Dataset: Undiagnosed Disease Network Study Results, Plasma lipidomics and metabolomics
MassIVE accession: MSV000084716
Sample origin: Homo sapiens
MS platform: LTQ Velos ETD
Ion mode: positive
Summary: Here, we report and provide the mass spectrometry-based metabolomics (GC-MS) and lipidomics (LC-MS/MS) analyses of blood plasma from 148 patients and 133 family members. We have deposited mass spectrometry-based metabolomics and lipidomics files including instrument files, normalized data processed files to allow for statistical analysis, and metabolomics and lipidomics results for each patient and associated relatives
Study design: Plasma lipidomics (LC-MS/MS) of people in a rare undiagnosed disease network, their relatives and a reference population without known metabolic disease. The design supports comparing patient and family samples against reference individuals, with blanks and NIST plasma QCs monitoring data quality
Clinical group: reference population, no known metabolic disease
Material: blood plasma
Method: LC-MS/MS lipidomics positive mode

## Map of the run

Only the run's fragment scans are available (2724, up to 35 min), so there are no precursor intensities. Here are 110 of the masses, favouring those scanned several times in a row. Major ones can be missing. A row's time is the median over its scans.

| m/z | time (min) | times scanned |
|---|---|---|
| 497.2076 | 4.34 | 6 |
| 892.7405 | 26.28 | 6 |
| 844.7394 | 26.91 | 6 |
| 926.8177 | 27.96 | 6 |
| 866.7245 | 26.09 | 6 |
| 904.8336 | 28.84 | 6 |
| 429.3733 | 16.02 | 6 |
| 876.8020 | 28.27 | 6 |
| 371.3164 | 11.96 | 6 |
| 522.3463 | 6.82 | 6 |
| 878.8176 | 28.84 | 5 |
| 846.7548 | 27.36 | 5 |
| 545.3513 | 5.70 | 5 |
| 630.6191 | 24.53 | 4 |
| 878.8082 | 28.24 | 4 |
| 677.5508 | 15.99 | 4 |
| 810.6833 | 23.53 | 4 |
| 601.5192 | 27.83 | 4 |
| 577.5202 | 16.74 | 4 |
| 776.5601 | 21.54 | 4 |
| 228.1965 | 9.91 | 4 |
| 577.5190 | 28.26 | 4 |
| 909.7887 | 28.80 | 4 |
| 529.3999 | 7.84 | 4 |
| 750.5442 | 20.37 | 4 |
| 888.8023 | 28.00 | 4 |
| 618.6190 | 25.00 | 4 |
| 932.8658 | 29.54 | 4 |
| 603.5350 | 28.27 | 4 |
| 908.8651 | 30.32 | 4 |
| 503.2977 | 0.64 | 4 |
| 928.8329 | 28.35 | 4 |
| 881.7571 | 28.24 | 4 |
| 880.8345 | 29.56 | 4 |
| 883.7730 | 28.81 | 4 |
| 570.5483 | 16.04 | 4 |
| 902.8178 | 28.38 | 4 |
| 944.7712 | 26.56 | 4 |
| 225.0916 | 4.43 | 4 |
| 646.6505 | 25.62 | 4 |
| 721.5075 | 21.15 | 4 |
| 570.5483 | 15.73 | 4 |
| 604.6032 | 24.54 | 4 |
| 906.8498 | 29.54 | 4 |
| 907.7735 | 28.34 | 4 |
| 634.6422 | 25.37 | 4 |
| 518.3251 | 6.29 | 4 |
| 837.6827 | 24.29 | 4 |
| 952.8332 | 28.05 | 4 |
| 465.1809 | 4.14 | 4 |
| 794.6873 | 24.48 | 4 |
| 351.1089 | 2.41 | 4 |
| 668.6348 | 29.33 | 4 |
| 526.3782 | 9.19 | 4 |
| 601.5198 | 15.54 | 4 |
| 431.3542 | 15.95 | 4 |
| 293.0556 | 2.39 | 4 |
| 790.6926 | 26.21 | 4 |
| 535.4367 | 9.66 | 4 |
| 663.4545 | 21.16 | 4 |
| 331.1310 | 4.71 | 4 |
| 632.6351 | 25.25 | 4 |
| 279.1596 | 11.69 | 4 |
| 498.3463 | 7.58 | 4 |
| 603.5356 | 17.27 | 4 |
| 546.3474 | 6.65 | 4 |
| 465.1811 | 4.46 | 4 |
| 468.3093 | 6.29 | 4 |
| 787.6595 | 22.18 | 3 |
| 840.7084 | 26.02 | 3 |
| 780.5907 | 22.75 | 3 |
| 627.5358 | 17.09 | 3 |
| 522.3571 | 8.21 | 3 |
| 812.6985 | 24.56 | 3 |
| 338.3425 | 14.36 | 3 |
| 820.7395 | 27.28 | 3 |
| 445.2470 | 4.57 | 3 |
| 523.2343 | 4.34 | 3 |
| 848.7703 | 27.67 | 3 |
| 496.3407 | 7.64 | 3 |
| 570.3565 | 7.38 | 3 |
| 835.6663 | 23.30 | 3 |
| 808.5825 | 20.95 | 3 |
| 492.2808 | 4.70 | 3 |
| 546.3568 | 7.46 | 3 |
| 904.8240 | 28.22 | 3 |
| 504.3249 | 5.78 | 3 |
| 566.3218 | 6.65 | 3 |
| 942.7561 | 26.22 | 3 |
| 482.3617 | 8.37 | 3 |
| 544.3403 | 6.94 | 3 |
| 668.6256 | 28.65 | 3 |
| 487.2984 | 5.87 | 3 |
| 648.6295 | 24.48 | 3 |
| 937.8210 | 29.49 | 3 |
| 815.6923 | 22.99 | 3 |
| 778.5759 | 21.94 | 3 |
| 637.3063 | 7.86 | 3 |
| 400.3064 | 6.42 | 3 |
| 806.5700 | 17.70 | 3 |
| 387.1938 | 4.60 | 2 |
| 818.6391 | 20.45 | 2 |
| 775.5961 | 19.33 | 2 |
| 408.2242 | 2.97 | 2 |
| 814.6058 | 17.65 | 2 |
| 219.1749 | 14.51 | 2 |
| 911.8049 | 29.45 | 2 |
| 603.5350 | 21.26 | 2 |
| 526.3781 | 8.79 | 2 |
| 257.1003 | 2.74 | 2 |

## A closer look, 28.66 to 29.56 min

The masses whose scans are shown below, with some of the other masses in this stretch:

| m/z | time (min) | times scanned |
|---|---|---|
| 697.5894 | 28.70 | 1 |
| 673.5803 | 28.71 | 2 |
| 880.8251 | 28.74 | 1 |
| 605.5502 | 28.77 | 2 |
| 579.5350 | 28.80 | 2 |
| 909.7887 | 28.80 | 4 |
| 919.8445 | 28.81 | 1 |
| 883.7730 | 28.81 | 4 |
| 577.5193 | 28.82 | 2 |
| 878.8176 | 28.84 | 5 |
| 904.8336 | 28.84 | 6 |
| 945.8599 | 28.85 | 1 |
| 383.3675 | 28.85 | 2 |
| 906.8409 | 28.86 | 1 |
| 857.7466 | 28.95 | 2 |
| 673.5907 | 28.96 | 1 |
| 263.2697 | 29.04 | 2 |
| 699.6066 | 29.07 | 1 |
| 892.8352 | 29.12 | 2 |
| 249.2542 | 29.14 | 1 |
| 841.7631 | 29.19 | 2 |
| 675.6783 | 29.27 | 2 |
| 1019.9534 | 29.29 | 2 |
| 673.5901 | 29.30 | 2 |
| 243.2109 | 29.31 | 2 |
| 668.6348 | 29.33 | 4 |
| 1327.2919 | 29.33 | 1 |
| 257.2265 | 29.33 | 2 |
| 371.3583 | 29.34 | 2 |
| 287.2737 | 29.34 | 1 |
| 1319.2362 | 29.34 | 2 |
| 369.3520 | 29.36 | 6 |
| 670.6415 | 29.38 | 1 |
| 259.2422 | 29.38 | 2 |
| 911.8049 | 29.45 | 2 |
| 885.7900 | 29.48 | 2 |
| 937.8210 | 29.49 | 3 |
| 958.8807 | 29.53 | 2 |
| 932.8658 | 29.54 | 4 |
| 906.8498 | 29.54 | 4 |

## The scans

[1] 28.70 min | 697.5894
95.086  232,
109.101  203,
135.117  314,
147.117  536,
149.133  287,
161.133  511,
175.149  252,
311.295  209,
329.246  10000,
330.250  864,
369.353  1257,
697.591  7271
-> C47H78NaO2+; most likely C47H78O2 as [M+Na]+. No structure assigned. Likely class: Steroids and steroid derivatives.
Assigned peaks: 697.591: precursor; 369.353: C27H45+; 329.246: C20H34NaO2+; 161.133: C12H17+; 147.117: C11H15+

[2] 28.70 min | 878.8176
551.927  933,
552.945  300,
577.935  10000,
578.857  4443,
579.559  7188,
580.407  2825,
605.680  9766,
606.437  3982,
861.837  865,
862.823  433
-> Ion formula probably C55H108NO6+. Much of the strong signal is not assigned to this ion.

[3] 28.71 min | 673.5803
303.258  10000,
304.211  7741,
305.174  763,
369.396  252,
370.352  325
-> Ion formula probably C45H76NaO2+. The selected precursor is its M+2 isotope peak.

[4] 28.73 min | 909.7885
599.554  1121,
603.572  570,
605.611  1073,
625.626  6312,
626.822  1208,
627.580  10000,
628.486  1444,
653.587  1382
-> The ion is C57H106NaO6+. This scan alone may not settle the call.

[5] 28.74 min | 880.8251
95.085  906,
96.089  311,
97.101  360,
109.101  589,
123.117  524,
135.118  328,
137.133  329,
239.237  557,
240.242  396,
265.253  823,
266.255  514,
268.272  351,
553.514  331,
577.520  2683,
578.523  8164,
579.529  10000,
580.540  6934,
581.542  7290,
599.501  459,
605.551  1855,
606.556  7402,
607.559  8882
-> The ion is C55H108NO6+. The selected precursor is its M+2 isotope peak.

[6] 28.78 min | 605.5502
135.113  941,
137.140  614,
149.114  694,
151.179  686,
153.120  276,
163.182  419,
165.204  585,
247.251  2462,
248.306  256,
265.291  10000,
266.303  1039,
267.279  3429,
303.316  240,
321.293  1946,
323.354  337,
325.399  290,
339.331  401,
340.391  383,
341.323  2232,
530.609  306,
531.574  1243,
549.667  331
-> Ion formula probably C39H73O4+.

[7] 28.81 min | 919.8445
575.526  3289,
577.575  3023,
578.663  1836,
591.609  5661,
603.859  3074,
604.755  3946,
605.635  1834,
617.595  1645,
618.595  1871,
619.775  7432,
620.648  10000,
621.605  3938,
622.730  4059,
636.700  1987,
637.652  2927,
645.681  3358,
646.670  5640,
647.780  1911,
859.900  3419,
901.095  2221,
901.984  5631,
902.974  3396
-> Ion formula probably C57H111N2O6+. Another ion of the same compound would help confirm this.

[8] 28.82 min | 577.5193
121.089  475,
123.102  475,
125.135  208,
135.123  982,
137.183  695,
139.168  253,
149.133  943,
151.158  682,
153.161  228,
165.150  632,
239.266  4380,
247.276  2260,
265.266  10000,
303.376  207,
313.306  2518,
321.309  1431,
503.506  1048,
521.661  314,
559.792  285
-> The ion is C37H69O4+. This scan alone may not settle the call.

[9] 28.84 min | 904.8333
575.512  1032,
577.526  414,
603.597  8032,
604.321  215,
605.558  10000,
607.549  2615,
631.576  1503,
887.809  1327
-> The ion is C57H110NO6+.

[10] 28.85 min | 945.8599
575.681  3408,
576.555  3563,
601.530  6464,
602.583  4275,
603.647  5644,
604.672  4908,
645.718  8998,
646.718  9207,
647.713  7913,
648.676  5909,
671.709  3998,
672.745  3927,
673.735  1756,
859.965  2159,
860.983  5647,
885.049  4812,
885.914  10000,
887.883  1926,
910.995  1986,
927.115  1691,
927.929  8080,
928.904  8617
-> The ion is C59H113N2O6+. Another ion of the same compound would help confirm this.

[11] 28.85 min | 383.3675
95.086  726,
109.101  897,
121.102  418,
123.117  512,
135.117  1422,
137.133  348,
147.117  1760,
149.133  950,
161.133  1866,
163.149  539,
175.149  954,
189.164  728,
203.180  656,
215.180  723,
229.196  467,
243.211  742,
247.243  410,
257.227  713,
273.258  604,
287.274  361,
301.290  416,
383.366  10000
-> The ion is C28H47+.
Assigned peaks: 383.366: precursor; 301.290: C22H37+; 287.274: C21H35+; 273.258: C20H33+; 257.227: C19H29+; 247.243: C18H31+; 243.211: C18H27+; 229.196: C17H25+; 215.180: C16H23+; 203.180: C15H23+; 189.164: C14H21+; 175.149: C13H19+; 163.149: C12H19+; 161.133: C12H17+; 149.133: C11H17+; 147.117: C11H15+; 137.133: C10H17+; 135.117: C10H15+; 123.117: C9H15+; 121.102: C9H13+; 109.101: C8H13+; 95.086: C7H11+

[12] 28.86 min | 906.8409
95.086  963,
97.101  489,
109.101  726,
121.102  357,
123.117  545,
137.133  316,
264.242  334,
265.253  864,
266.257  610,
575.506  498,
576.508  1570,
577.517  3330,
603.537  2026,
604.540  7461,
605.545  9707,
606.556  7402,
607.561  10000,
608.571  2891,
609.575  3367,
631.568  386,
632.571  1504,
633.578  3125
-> Ion formula probably C57H110NO6+. The selected precursor is its M+2 isotope peak.

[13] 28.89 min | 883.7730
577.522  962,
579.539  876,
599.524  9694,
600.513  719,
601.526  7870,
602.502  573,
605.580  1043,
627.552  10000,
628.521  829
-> The ion is C55H104NaO6+. This scan alone may not settle the call.

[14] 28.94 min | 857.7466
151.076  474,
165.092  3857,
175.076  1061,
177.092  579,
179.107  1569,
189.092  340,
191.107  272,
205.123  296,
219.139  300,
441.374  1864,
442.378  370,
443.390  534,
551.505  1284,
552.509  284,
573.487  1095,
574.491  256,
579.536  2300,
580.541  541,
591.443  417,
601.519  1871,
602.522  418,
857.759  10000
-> By mass alone: 151.076 C9H11O2+.

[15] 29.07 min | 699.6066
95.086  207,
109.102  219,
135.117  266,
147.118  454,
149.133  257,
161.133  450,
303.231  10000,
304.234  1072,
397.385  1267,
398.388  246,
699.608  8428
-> [M+Na]+ of C47H80O2; probably SE 29:1/18:2, CCCCCC=CCC=CCCCCCCCC(=O)OC1CCC2(C)C(=CCC3C2CCC2(C)C(C(C)CCC(CC)C(C)C)CCC32)C1 or a near isomer.
Assigned peaks: 699.608: precursor; 397.385: C29H49+; 303.231: C18H32NaO2+; 161.133: C12H17+; 147.118: C11H15+

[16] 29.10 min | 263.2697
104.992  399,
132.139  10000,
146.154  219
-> Ion formula probably C14H35N2O2+.
Assigned peaks: 132.139: C7H18NO+

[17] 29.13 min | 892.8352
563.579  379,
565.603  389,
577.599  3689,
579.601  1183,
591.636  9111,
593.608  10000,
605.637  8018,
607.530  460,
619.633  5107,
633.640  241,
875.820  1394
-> Ion formula probably C56H110NO6+.

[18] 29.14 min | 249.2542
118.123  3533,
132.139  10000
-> By mass alone: 132.139 C7H18NO+, 118.123 C6H16NO+.

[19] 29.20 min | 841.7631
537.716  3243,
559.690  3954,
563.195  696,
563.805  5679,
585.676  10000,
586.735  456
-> Ion formula probably C53H102NaO5+. This scan alone may not settle the call.

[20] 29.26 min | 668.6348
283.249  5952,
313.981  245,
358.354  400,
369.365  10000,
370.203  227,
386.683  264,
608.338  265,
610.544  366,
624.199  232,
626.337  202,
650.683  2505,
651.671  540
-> Ion formula probably C45H82NO2+. This scan alone may not settle the call. Much of the strong signal is not assigned to this ion.

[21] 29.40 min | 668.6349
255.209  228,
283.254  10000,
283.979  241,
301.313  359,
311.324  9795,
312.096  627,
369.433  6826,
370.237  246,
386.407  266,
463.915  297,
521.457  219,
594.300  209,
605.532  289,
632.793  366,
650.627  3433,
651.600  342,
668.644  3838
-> The ion is C45H82NO2+. This scan alone may not settle the call. Much of the strong signal is not assigned to this ion.

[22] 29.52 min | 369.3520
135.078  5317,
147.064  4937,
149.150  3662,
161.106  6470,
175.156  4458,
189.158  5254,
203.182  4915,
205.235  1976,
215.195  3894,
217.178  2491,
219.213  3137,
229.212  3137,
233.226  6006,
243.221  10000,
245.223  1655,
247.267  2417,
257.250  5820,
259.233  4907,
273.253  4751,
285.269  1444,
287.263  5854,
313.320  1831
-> Ion formula probably C27H45+. This scan alone may not settle the call. Much of the strong signal is not assigned to this ion.

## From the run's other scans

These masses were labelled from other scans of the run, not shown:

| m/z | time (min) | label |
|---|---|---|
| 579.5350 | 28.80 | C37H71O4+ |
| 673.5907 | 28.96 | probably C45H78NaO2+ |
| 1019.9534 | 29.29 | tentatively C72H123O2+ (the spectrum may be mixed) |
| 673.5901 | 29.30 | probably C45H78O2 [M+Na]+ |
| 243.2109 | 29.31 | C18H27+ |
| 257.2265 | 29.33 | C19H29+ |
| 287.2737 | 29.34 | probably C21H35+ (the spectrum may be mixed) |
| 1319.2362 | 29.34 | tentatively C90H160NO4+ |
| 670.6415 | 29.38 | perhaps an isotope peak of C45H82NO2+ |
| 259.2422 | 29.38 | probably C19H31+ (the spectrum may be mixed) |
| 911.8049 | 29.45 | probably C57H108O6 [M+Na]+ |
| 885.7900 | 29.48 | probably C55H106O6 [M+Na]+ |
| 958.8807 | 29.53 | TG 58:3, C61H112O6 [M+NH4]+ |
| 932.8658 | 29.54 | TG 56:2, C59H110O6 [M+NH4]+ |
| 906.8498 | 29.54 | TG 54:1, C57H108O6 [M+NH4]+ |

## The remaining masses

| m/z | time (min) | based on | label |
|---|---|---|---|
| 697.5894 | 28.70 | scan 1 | probably C47H78O2 [M+Na]+ |
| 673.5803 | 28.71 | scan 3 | perhaps an isotope peak of C45H76NaO2+ |
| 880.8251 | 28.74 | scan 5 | perhaps an isotope peak of C55H108NO6+ |
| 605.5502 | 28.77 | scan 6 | tentatively C39H73O4+ |
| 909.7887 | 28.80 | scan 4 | probably C57H106NaO6+ |
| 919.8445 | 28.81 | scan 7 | tentatively C57H111N2O6+ |
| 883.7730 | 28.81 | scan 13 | probably C55H104NaO6+ |
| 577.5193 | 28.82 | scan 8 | probably C37H69O4+ |
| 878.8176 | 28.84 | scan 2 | tentatively C55H108NO6+ (the spectrum may be mixed) |
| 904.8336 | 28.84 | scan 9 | probably C57H110NO6+ |
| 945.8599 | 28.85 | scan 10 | probably C59H113N2O6+ |
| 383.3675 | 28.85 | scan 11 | C28H47+ |
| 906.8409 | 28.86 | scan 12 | perhaps an isotope peak of C57H110NO6+ |
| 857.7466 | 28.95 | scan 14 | unassigned |
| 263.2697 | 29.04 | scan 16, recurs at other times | tentatively C14H35N2O2+ (perhaps background, or a peak's tail) |
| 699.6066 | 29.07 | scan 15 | likely SE 29:1/18:2 or an isomer, C47H80O2 [M+Na]+ |
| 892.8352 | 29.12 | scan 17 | tentatively C56H110NO6+ |
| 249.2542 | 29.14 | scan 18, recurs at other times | unassigned (perhaps background, or a peak's tail) |
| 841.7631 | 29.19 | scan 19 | tentatively C53H102NaO5+ |
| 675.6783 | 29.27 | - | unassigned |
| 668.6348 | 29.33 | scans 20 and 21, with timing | probably [M+NH4]+ of the molecule that gives 673.5901 (C45H78O2) |
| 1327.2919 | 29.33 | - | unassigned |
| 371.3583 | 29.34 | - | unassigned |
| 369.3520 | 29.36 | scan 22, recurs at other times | tentatively C27H45+ (the spectrum may be mixed) (perhaps background, or a peak's tail) |
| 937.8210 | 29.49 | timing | probably [M+Na]+ of the molecule that gives 932.8658 (TG 56:2) |

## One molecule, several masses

- At 29.30 min, 2 masses probably come from one molecule, C45H78O2: 673.5901 [M+Na]+ and 668.6348 [M+NH4]+.
- At 29.54 min, 2 masses probably come from one molecule, TG 56:2 (C59H110O6): 932.8658 [M+NH4]+ and 937.8210 [M+Na]+.